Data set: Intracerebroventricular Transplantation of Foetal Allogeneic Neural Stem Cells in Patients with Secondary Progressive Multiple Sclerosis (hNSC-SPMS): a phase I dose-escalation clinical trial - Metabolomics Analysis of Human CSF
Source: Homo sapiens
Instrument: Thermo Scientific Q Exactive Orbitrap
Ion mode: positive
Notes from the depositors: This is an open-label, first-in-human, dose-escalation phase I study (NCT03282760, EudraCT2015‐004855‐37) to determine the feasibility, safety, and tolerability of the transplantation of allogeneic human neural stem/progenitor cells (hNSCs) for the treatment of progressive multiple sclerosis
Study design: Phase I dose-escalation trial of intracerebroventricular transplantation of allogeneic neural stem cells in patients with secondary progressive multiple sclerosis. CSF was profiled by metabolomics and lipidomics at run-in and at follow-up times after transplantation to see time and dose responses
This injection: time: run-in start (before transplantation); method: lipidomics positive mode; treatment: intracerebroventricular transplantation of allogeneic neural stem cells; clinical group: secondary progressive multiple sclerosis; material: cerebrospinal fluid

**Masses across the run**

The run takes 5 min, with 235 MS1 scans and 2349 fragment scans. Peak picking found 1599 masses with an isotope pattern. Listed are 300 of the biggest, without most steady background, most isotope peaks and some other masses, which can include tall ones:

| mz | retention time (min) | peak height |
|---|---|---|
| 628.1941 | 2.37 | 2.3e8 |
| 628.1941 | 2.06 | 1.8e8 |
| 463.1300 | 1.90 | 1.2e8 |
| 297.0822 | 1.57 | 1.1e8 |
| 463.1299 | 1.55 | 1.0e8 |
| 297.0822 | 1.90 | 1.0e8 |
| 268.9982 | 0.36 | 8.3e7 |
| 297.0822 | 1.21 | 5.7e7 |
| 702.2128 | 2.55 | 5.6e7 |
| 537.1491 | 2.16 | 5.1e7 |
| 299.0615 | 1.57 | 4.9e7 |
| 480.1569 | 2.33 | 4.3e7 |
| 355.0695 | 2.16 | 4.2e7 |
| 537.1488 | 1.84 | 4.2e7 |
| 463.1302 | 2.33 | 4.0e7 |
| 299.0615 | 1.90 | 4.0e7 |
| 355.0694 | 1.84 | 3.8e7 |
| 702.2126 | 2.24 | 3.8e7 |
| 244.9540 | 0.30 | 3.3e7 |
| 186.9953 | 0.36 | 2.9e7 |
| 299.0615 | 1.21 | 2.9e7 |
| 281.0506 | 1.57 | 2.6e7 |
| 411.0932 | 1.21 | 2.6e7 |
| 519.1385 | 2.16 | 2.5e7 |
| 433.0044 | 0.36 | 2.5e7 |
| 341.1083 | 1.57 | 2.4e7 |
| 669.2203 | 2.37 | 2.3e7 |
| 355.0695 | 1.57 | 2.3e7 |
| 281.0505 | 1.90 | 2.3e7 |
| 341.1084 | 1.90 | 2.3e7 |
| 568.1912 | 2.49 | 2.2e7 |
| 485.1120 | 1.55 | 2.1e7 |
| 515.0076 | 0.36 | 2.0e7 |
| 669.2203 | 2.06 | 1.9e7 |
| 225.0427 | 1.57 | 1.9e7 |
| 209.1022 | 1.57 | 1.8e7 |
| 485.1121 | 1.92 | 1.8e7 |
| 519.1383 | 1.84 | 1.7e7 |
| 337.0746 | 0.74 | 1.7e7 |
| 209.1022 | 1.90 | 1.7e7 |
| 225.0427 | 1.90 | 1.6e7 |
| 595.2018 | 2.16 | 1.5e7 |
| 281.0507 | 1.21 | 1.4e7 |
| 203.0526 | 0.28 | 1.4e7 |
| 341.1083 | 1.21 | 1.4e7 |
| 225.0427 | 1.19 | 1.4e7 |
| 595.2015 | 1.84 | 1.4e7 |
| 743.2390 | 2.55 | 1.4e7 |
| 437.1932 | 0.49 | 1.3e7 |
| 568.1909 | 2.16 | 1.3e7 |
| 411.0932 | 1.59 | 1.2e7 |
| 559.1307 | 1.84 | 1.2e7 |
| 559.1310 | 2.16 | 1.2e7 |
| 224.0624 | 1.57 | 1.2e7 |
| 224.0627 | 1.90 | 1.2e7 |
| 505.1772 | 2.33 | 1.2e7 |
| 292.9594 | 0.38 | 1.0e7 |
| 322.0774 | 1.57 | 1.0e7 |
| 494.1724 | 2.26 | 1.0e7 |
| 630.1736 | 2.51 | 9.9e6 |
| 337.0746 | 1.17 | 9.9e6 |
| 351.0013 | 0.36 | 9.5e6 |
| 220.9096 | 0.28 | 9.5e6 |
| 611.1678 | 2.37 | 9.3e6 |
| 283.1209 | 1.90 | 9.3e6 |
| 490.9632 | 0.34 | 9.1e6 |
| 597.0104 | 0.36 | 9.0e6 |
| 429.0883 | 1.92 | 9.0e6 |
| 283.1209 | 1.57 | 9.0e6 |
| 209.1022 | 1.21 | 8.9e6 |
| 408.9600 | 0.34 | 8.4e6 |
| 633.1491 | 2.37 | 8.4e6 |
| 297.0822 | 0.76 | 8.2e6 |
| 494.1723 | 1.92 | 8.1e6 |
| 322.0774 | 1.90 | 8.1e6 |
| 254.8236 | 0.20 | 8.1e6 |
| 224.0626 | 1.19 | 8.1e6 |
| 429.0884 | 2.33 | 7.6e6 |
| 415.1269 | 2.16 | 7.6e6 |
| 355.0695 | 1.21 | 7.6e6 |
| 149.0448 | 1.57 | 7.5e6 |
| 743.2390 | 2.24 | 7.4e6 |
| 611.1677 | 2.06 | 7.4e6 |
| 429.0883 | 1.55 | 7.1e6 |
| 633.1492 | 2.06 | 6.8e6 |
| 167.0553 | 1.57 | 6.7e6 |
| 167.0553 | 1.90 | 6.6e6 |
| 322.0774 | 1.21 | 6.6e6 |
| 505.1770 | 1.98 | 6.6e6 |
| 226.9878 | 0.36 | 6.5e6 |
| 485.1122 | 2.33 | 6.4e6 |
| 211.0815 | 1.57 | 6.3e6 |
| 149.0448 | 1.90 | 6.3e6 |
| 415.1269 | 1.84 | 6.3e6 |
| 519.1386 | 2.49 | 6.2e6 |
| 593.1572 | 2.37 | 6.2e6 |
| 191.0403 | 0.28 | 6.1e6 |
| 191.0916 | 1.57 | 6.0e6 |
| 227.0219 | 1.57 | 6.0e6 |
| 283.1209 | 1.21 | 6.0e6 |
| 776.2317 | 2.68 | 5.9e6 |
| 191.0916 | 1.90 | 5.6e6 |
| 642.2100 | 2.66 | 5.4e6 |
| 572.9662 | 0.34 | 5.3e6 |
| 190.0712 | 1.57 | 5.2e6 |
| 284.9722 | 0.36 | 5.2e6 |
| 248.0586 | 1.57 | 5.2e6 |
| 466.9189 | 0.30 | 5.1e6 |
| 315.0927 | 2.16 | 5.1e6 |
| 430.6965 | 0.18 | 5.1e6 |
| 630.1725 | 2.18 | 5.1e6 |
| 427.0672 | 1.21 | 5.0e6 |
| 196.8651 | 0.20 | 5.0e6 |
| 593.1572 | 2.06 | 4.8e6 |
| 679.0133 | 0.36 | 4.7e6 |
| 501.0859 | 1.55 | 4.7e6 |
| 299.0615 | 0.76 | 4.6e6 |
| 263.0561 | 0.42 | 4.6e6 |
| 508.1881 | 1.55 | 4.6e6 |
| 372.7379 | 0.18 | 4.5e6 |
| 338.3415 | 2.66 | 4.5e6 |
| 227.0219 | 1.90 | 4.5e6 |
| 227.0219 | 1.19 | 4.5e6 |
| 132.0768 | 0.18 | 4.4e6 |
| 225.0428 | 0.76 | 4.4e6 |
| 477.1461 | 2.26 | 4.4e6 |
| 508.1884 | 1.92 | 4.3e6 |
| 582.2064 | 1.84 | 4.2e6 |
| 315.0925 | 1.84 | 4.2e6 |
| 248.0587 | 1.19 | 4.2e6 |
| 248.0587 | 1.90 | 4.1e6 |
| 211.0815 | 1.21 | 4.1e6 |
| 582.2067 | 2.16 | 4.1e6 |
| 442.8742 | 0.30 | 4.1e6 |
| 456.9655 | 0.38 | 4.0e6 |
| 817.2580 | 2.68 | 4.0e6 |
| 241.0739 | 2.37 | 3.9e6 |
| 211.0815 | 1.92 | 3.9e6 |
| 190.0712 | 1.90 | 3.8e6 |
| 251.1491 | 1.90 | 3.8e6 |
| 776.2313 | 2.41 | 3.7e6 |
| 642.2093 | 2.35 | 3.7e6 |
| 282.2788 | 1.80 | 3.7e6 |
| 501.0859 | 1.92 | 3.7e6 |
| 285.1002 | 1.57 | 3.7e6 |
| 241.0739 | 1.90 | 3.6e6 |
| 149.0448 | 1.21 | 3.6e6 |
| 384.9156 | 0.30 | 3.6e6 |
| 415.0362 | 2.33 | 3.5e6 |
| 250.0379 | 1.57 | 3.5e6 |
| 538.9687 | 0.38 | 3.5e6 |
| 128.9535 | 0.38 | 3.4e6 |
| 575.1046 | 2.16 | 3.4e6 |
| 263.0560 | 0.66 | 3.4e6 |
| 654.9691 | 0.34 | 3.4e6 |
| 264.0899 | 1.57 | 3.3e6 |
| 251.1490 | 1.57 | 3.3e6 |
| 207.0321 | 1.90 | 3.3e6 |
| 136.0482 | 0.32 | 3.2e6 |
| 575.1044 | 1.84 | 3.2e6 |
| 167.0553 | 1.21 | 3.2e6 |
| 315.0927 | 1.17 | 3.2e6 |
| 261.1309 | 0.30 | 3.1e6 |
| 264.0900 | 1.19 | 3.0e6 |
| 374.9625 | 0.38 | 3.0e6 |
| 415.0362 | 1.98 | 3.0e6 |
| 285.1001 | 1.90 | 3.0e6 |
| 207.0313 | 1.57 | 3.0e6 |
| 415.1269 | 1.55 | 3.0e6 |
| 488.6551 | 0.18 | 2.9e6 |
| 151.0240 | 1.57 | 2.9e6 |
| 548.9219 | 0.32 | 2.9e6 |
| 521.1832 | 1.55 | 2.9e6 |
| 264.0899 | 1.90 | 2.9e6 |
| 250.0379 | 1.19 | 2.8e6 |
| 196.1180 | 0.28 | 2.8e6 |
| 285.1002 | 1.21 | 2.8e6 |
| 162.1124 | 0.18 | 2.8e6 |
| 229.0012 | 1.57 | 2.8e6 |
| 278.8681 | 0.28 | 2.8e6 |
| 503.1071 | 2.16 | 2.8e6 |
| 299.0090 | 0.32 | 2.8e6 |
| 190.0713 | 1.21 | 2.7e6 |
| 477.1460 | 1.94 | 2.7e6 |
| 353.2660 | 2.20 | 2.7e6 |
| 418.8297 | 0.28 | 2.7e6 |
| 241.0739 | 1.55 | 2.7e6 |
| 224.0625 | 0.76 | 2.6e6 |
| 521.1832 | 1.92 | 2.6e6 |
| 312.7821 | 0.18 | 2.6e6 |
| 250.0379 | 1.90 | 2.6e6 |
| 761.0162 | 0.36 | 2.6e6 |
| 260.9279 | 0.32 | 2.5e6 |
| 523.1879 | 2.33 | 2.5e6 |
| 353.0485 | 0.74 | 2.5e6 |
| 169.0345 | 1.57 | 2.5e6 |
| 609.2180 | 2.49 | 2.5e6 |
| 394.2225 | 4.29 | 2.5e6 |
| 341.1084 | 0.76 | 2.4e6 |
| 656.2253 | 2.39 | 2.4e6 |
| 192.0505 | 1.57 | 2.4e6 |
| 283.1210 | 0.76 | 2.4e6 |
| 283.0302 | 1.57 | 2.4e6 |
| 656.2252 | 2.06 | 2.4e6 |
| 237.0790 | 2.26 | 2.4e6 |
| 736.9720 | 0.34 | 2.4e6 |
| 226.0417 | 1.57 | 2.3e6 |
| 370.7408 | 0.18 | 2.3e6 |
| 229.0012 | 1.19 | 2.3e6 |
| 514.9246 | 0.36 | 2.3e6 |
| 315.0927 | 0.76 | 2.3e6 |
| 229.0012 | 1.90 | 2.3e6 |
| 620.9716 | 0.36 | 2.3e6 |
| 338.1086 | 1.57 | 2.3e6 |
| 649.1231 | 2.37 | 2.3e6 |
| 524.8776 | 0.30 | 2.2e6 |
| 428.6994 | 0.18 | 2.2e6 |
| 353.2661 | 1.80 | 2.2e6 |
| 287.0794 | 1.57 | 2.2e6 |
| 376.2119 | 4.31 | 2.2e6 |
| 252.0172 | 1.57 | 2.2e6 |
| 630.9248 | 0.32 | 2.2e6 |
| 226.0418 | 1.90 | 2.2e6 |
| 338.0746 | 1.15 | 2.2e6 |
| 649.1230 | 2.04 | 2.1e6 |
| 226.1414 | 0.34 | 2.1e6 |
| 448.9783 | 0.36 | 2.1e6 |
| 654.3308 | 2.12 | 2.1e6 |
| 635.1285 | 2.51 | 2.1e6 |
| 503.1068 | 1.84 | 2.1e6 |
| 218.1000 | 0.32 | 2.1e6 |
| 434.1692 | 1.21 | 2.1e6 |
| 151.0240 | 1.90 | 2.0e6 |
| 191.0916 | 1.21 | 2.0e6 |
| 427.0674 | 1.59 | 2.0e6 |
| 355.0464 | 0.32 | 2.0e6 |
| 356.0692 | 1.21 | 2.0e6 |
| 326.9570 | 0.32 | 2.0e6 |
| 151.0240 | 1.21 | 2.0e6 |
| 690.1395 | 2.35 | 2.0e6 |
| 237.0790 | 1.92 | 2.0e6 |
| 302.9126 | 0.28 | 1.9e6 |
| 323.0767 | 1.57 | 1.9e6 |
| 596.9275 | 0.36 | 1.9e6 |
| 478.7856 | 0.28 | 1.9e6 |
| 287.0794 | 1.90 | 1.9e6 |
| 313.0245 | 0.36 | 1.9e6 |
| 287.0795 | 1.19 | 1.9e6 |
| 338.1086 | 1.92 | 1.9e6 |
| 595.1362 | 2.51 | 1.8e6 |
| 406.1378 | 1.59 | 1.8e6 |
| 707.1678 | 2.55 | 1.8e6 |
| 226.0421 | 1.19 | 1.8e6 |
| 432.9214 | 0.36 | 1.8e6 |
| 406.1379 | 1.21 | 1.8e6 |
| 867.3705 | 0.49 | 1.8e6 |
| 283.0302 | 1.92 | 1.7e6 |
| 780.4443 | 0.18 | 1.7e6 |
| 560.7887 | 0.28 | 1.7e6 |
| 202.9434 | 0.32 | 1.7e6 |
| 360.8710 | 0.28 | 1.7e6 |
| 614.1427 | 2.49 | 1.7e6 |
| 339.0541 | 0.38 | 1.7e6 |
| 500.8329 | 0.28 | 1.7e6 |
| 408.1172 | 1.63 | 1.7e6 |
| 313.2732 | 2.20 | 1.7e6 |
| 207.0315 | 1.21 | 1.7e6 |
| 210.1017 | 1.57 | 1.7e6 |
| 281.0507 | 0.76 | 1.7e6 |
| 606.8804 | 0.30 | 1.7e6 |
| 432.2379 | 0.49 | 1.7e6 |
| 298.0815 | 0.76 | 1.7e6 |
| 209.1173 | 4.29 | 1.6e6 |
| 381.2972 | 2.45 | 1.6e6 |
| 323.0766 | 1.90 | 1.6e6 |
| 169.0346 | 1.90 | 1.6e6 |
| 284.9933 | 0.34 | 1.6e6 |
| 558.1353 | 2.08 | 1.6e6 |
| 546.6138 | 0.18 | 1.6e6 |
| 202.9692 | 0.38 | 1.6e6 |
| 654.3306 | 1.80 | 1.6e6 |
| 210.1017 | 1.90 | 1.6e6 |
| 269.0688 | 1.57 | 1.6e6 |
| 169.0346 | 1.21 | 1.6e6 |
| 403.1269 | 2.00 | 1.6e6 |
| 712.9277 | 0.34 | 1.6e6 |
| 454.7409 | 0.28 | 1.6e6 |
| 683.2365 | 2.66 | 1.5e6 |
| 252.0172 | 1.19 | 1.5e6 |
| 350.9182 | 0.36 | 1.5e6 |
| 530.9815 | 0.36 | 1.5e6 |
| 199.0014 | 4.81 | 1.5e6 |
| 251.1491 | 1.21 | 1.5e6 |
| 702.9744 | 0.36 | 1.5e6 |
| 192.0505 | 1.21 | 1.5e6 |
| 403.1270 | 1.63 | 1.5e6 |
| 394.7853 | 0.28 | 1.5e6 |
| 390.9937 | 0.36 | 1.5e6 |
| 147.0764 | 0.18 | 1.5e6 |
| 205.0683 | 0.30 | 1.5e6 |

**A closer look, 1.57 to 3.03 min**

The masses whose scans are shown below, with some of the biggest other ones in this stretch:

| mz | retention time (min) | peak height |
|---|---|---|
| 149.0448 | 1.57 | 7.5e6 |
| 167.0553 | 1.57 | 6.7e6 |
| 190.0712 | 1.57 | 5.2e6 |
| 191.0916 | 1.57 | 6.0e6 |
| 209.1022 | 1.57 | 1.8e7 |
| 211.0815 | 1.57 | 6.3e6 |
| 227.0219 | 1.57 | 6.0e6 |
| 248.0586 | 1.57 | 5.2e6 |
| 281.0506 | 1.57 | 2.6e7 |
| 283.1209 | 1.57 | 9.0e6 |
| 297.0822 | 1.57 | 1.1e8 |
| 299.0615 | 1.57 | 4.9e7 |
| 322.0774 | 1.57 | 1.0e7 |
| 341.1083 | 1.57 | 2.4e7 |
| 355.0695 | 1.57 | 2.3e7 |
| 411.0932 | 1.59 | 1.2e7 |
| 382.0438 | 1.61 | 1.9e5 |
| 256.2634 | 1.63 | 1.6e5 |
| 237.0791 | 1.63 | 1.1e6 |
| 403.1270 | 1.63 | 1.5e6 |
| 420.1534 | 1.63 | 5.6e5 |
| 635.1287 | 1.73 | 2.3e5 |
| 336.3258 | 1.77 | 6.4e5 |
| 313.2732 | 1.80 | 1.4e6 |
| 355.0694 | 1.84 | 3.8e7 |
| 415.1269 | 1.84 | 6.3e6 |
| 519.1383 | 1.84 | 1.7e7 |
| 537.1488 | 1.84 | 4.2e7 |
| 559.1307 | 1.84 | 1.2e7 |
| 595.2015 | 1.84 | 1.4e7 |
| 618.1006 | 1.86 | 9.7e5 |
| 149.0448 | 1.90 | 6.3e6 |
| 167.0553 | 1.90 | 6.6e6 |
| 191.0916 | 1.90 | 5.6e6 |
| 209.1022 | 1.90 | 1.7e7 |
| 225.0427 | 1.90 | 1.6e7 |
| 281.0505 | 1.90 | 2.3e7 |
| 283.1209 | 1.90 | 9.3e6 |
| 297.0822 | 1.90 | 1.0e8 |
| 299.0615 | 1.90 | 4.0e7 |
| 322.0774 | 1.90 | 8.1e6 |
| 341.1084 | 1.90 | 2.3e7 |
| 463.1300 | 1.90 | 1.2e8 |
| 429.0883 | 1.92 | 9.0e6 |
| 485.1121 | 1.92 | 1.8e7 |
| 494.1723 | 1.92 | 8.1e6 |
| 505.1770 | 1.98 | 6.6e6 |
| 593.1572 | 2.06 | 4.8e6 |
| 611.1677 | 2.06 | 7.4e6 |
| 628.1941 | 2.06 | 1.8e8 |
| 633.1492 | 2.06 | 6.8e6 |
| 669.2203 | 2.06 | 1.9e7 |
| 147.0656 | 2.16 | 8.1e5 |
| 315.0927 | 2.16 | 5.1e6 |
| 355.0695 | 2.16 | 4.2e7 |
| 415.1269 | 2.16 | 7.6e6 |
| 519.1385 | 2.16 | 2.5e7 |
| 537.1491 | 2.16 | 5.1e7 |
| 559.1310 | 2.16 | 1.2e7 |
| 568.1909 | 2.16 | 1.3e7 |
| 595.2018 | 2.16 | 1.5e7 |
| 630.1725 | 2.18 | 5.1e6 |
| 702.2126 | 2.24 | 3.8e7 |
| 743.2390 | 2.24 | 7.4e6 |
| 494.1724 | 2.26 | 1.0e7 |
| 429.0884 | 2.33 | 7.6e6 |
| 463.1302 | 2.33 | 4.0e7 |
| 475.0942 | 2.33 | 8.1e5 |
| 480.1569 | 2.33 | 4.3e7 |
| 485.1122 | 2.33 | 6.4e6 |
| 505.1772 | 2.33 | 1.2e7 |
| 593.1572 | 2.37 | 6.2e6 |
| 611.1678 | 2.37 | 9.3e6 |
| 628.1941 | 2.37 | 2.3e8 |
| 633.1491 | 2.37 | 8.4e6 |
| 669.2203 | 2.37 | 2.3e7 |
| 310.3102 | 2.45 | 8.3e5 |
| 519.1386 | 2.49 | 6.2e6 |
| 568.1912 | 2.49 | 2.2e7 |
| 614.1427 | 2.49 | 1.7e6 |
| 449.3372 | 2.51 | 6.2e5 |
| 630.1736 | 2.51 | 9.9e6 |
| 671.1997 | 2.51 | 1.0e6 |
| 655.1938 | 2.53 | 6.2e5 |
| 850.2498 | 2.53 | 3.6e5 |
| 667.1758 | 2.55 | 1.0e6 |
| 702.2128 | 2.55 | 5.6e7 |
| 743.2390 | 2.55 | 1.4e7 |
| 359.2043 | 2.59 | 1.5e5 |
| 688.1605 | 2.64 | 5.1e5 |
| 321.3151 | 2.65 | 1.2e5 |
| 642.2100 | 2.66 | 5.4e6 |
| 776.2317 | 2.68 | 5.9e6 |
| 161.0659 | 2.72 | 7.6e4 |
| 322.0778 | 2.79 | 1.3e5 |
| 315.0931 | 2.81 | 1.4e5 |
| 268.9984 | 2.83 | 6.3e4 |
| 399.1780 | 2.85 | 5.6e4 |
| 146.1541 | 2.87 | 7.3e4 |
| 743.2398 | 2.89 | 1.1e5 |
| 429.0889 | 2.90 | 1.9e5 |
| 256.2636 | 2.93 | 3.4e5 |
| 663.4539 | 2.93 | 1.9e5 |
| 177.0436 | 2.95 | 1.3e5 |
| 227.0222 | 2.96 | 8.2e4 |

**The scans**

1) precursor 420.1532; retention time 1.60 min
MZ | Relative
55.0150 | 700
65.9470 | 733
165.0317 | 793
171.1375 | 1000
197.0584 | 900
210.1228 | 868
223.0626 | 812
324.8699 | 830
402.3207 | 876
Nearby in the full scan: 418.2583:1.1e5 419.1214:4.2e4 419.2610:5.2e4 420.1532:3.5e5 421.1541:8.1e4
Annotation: Best ion formula, uncertain: C21H23N3NaO5+. This scan alone may not settle the call. (p = 0.82).
Annotated peaks: m/z 55.0150 CH4NaO+; m/z 165.0317 C10H6NaO+; m/z 197.0584 C11H10NaO2+; m/z 223.0626 C14H9NO2+•
Structure candidates for C21H23N3O5 [M+Na]+, most likely first: 10% Abexinostat, CN(C)Cc1c(C(=O)NCCOc2ccc(C(=O)NO)cc2)oc2ccccc12; 90% not listed

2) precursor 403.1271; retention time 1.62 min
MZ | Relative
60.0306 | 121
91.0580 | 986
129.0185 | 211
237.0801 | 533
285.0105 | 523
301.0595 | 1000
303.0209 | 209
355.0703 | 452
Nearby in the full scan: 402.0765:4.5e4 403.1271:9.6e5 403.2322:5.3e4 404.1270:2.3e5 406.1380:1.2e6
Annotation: Likely siloxane background ion. (p = 0.77)

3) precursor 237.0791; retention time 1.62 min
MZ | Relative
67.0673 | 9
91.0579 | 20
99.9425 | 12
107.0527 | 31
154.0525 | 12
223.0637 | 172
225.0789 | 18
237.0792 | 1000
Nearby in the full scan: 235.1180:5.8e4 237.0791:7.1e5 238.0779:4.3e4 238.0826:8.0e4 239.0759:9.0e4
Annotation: Likely siloxane background ion. (p = 0.95)

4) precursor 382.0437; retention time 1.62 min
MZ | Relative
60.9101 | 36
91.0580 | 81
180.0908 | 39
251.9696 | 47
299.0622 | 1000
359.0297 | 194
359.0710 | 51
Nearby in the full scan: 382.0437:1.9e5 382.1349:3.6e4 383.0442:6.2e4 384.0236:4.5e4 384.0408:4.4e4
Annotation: Likely siloxane background ion. (p = 0.95)

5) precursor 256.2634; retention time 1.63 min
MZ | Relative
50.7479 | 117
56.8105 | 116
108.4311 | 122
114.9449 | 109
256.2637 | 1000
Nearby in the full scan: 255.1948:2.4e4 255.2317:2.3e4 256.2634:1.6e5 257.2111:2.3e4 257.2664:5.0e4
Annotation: Best ion formula, uncertain: C16H34NO+. This scan alone may not settle the call.

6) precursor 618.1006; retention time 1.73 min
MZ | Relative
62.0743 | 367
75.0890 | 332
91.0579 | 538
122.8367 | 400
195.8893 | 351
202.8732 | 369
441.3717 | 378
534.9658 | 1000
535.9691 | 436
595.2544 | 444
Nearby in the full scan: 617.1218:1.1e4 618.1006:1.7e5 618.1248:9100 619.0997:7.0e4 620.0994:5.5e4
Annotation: Likely inorganic or metal-containing ion. This scan alone may not settle the call. (p = 0.78)

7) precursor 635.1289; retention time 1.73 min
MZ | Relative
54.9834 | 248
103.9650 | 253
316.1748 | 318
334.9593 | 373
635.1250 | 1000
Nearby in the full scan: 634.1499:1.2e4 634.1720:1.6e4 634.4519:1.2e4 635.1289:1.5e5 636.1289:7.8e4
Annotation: Likely inorganic or metal-containing ion. (p = 0.65)

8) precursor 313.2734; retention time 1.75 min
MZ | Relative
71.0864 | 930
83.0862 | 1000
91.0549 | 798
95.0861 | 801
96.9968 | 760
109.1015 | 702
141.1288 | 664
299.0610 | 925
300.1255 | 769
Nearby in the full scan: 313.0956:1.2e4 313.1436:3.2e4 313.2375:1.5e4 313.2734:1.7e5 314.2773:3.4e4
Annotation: The ion is C19H37O3+. (p = 0.99).
Annotated peaks: m/z 71.0864 C5H11+; m/z 83.0862 C6H11+; m/z 91.0549 C7H7+; m/z 95.0861 C7H11+; m/z 109.1015 C8H13+; m/z 141.1288 C9H17O+ loss of C10H20O2

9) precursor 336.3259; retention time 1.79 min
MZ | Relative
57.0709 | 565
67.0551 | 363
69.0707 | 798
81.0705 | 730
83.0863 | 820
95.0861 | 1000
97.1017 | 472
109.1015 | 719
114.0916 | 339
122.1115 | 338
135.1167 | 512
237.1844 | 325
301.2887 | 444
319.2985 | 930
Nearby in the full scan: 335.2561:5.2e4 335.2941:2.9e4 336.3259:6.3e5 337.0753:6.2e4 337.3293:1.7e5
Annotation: The ion is C22H42NO+. (p = 0.99).
Annotated peaks: m/z 57.0709 C4H9+; m/z 67.0551 C5H7+; m/z 69.0707 C5H9+; m/z 81.0705 C6H9+; m/z 83.0863 C6H11+; m/z 95.0861 C7H11+; m/z 97.1017 C7H13+; m/z 109.1015 C8H13+; m/z 114.0916 C6H12NO+; m/z 135.1167 C10H15+; m/z 301.2887 C22H37+ loss of H2O + NH3

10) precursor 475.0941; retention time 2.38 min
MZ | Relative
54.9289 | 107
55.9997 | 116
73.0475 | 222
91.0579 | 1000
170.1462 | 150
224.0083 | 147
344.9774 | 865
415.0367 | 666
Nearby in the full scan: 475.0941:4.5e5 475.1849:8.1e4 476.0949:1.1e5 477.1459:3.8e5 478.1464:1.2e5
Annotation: Formula candidates: C29H21FKOS+, score 0.09. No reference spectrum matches.

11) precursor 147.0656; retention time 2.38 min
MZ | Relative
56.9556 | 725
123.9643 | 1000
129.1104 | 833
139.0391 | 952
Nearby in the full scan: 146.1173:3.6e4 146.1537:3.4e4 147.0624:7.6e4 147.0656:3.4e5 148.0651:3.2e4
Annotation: Best ion formula, uncertain: C6H11O4+. Some main peaks are unassigned, so the spectrum may be mixed.

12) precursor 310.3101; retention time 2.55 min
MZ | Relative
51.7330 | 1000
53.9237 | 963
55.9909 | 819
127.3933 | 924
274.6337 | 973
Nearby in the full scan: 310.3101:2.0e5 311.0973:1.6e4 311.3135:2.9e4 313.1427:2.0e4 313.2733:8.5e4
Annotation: The ion is C20H40NO+. This scan alone may not settle the call. Some main peaks are unassigned, so the spectrum may be mixed.

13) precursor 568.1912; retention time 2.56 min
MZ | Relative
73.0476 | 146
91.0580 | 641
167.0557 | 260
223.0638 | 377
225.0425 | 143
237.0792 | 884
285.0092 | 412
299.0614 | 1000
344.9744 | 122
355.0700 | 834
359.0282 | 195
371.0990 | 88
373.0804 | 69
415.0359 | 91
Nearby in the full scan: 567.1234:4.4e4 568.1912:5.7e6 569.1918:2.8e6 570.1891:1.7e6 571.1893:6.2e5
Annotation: Likely siloxane background ion. (p = 0.95)

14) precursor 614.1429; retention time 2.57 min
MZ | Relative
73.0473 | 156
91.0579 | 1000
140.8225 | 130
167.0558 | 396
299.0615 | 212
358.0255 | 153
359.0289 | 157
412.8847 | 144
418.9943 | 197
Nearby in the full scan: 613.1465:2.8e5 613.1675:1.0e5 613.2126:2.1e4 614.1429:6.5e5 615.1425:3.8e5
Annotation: Likely siloxane background ion. (p = 0.95)

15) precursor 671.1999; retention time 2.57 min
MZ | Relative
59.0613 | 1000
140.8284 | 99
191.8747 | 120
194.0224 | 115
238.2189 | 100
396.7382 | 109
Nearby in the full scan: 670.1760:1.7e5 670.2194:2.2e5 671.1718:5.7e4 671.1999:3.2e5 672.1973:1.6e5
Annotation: Formula candidates: C33H36ClN2O11+, score 0.16. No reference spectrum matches.

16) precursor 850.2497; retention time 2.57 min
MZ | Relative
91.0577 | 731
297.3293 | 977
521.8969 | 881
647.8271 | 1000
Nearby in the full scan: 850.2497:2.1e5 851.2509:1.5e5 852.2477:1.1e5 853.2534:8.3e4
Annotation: Likely siloxane background ion. This scan alone may not settle the call. (p = 0.93)

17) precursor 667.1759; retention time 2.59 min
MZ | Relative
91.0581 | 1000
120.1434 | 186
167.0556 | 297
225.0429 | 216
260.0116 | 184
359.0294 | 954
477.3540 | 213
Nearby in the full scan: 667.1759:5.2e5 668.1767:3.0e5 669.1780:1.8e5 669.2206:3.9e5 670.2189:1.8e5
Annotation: Likely siloxane background ion. (p = 0.95)

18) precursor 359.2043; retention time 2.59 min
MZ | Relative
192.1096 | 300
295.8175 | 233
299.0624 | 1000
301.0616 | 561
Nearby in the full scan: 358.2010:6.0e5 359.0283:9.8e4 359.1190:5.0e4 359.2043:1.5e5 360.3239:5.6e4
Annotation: Best ion formula, uncertain: C21H28NO4+. The selected precursor is its M+1 isotope peak. The spectrum may be mixed.

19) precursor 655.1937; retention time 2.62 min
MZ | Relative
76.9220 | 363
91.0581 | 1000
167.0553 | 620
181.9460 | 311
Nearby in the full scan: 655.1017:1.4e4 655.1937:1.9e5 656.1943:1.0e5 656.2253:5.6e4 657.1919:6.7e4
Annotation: Likely siloxane background ion. This scan alone may not settle the call. (p = 0.93)

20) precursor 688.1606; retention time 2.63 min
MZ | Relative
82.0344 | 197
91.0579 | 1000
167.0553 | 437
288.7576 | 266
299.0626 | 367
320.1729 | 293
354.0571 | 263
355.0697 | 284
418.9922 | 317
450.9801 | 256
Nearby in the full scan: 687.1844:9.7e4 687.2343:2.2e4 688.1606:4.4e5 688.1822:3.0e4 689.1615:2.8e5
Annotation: Likely siloxane background ion. This scan alone may not settle the call. (p = 0.93)

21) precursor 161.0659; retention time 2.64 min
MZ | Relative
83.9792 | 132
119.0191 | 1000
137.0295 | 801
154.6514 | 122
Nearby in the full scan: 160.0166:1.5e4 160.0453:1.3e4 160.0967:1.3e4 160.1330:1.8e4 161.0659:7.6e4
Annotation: Probably not a sample metabolite as such: magnesium adduct ion, MgC5H13O4+. This scan alone may not settle the call. (p = 0.79)

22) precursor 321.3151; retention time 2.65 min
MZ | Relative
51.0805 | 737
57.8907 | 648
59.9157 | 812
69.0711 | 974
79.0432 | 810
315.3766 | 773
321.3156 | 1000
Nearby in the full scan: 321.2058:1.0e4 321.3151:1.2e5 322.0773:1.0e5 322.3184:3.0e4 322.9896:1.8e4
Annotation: Best ion formula, uncertain: C22H41O+. This scan alone may not settle the call. Some main peaks are unassigned, so the spectrum may be mixed.

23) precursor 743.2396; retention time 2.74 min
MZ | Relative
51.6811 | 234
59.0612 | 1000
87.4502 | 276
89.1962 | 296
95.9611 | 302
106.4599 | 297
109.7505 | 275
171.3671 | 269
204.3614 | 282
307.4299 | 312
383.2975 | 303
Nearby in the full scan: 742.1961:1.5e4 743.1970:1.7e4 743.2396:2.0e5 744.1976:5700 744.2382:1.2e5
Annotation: Best ion formula, uncertain: C33H43O19+. This scan alone may not settle the call. Some main peaks are unassigned, so the spectrum may be mixed.

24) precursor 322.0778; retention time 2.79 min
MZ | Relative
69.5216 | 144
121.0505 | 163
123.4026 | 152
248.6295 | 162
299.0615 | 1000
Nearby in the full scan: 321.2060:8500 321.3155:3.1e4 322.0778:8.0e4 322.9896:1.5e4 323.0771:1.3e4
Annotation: Likely siloxane background ion. This scan alone may not settle the call. (p = 0.93)

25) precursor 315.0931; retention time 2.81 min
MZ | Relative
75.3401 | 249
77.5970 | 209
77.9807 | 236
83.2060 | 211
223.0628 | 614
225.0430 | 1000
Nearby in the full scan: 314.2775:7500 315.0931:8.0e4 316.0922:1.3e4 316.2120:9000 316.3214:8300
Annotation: Likely siloxane background ion. This scan alone may not settle the call. (p = 0.93)

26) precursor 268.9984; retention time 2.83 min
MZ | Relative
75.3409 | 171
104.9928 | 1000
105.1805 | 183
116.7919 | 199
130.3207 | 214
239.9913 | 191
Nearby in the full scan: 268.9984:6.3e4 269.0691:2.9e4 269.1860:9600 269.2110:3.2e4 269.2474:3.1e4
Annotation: Probably not a sample metabolite as such: salt cluster ion, C6H9O6Na4+. This scan alone may not settle the call. (p = 0.95) The spectrum may be mixed.

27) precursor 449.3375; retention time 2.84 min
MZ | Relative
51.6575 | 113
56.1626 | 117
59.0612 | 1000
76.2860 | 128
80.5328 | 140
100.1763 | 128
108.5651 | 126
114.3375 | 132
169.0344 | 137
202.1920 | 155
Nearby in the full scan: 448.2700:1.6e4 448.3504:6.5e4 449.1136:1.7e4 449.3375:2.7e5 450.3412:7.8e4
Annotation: Best ion formula, uncertain: C26H45N2O4+.

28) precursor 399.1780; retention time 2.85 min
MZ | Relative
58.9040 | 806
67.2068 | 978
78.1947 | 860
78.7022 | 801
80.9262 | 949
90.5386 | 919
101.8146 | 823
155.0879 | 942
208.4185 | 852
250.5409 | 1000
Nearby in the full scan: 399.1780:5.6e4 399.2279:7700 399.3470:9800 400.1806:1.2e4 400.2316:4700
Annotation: The ion is C21H28NaO6+. Another ion of the same compound would help confirm this. Some main peaks are unassigned, so the spectrum may be mixed.

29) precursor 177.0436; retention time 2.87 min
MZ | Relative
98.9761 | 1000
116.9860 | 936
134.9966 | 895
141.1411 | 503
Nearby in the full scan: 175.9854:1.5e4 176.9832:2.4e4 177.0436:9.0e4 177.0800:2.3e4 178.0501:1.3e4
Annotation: Probably not a sample metabolite as such: calcium adduct ion, CaC5H13O4+. (p = 0.96)

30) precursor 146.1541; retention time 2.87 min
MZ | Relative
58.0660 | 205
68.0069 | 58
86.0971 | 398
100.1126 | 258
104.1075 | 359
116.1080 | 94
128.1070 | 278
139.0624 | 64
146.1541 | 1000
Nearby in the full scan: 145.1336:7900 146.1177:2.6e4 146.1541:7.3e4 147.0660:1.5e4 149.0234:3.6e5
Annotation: Likely formula C8H19NO ([M+H]+, ion C8H20NO+). (p = 0.89).
Annotated peaks: m/z 58.0660 C3H8N+ loss of C5H12O; m/z 86.0971 C5H12N+ loss of C3H8O; m/z 100.1126 C6H14N+ loss of C2H6O; m/z 104.1075 C5H14NO+ loss of C3H6; m/z 116.1080 C6H14NO+ loss of C2H6; m/z 146.1541 C8H20NO+ precursor

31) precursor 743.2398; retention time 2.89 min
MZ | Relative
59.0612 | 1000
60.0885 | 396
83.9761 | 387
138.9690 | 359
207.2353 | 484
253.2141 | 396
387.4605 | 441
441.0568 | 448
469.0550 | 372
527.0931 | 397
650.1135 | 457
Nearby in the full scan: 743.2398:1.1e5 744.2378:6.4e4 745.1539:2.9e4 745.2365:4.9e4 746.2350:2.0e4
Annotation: Best ion formula, uncertain: C33H43O19+. This scan alone may not settle the call. Some main peaks are unassigned, so the spectrum may be mixed.

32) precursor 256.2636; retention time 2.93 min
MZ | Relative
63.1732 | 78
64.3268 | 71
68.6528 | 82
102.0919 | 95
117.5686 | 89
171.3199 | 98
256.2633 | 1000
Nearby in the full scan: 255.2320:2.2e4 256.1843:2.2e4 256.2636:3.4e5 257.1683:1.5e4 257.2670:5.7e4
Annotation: The ion is C16H34NO+. This scan alone may not settle the call.

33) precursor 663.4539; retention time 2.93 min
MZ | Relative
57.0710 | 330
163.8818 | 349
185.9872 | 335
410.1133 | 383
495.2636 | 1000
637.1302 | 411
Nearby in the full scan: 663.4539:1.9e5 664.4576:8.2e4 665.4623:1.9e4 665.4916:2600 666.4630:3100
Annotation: The ion is C42H64O4P+. This scan alone may not settle the call.

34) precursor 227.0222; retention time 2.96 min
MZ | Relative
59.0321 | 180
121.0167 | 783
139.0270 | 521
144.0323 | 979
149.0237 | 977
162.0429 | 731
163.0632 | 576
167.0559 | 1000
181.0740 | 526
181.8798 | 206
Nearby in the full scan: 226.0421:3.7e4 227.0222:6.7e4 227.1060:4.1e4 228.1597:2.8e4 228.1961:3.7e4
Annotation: Likely siloxane background ion. This scan alone may not settle the call. (p = 0.93) The spectrum may be mixed.

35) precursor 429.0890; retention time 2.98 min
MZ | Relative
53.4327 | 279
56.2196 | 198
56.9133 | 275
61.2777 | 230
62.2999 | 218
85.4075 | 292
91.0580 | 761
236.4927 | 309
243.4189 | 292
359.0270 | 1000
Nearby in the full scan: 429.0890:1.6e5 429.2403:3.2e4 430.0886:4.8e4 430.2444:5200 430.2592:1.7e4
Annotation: Likely siloxane background ion. This scan alone may not settle the call. (p = 0.93)

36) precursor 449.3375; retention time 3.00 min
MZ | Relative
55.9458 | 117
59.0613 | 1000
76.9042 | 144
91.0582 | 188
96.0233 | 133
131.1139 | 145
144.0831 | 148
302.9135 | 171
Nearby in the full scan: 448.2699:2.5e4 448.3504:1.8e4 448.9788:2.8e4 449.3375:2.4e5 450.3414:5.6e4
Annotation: Best ion formula, uncertain: C26H45N2O4+. This scan alone may not settle the call.

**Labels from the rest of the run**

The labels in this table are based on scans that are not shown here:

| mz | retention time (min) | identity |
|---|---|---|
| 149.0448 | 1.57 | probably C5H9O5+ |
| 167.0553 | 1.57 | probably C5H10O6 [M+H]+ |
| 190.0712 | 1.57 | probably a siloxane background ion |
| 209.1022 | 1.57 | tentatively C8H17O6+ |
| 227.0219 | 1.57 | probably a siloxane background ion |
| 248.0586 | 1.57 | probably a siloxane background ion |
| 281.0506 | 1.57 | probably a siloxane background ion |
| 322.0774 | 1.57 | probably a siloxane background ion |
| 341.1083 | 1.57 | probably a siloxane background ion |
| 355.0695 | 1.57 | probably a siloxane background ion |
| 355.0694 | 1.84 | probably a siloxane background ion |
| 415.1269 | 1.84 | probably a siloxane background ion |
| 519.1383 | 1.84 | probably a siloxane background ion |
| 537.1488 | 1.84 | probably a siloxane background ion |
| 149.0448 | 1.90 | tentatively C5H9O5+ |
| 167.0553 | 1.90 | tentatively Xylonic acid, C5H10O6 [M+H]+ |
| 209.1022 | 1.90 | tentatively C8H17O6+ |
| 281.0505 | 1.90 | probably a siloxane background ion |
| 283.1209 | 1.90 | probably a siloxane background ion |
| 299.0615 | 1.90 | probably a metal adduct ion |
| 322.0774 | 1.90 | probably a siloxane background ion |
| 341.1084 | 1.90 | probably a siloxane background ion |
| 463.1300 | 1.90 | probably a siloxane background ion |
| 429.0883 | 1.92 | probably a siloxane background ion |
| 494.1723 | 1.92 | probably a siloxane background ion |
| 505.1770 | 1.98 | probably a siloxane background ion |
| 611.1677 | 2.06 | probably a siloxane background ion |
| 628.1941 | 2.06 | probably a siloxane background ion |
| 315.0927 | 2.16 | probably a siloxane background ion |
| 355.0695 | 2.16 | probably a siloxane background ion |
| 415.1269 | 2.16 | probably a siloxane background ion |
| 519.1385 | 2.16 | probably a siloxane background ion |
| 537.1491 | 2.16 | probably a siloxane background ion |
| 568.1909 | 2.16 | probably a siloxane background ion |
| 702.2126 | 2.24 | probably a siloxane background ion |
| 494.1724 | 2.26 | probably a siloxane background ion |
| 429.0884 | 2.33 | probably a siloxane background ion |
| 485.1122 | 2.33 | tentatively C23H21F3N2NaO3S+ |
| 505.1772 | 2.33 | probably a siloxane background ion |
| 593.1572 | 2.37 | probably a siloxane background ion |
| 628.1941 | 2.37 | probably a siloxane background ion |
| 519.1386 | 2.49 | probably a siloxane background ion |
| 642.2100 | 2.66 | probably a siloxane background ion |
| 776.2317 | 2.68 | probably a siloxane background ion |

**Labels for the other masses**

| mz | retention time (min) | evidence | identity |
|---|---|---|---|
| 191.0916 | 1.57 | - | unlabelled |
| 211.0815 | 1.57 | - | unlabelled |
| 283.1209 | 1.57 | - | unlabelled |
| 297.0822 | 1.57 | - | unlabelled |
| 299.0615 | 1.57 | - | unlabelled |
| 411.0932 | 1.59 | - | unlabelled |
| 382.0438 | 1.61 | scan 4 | probably a siloxane background ion |
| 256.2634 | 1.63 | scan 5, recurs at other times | tentatively C16H34NO+ (perhaps background, or a peak's tail) |
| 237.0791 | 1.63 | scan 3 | probably a siloxane background ion |
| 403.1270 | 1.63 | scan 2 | probably a siloxane background ion |
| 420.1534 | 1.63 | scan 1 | tentatively C21H23N3NaO5+ |
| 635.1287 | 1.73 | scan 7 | probably an inorganic or metal-containing ion |
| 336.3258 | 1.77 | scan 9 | C22H42NO+ |
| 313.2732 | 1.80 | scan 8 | C19H37O3+ |
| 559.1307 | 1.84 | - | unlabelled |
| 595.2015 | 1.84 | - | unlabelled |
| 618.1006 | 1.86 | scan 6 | probably an inorganic or metal-containing ion |
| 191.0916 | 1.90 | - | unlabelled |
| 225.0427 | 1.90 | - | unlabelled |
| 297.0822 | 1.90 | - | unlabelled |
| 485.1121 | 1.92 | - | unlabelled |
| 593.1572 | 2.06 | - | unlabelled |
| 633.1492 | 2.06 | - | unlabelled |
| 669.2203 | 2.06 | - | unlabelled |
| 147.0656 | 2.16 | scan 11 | tentatively C6H11O4+ (the spectrum may be mixed) |
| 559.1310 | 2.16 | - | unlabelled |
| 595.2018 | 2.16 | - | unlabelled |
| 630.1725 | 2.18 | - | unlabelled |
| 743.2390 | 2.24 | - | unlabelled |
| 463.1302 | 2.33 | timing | probably [M+H]+ of the molecule that gives 485.1122 (tentatively C23H21F3N2O3S) |
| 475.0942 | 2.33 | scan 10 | unlabelled |
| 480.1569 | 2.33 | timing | probably [M+NH4]+ of the molecule that gives 485.1122 (tentatively C23H21F3N2O3S) |
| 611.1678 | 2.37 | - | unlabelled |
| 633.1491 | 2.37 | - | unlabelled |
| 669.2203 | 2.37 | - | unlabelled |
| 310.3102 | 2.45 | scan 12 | probably C20H40NO+ (the spectrum may be mixed) |
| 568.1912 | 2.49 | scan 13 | probably a siloxane background ion |
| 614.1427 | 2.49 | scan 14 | probably a siloxane background ion |
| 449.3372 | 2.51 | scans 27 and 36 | tentatively C26H45N2O4+ |
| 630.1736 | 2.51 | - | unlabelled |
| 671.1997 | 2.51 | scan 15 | unlabelled |
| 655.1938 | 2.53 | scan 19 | probably a siloxane background ion |
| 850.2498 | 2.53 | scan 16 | probably a siloxane background ion |
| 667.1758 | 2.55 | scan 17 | probably a siloxane background ion |
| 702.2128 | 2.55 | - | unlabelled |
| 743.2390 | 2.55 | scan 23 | tentatively C33H43O19+ (the spectrum may be mixed) |
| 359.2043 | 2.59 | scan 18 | perhaps an isotope peak of C21H28NO4+ |
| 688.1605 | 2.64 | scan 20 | probably a siloxane background ion |
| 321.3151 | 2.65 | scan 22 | tentatively C22H41O+ (the spectrum may be mixed) |
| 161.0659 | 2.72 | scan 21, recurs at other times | probably a magnesium adduct ion (perhaps background, or a peak's tail) |
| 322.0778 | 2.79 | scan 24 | probably a siloxane background ion |
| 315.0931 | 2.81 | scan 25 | probably a siloxane background ion |
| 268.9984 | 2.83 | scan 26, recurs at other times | probably a salt cluster ion (perhaps background, or a peak's tail) |
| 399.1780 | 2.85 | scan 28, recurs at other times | probably C21H28NaO6+ (the spectrum may be mixed) (perhaps background, or a peak's tail) |
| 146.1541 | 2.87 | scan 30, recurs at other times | probably C8H19NO [M+H]+ (perhaps background, or a peak's tail) |
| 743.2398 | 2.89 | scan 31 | tentatively C33H43O19+ (the spectrum may be mixed) |
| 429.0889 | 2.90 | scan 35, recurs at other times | probably a siloxane background ion (perhaps background, or a peak's tail) |
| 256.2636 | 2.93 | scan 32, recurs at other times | probably C16H34NO+ (perhaps background, or a peak's tail) |
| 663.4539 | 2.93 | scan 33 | probably C42H64O4P+ |
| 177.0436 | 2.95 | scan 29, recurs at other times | probably a calcium adduct ion (perhaps background, or a peak's tail) |
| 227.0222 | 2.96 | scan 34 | probably a siloxane background ion |

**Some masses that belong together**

- At 2.33 min, 3 masses probably come from one molecule, C23H21F3N2O3S: 485.1122 [M+Na]+, 463.1302 [M+H]+ and 480.1569 [M+NH4]+.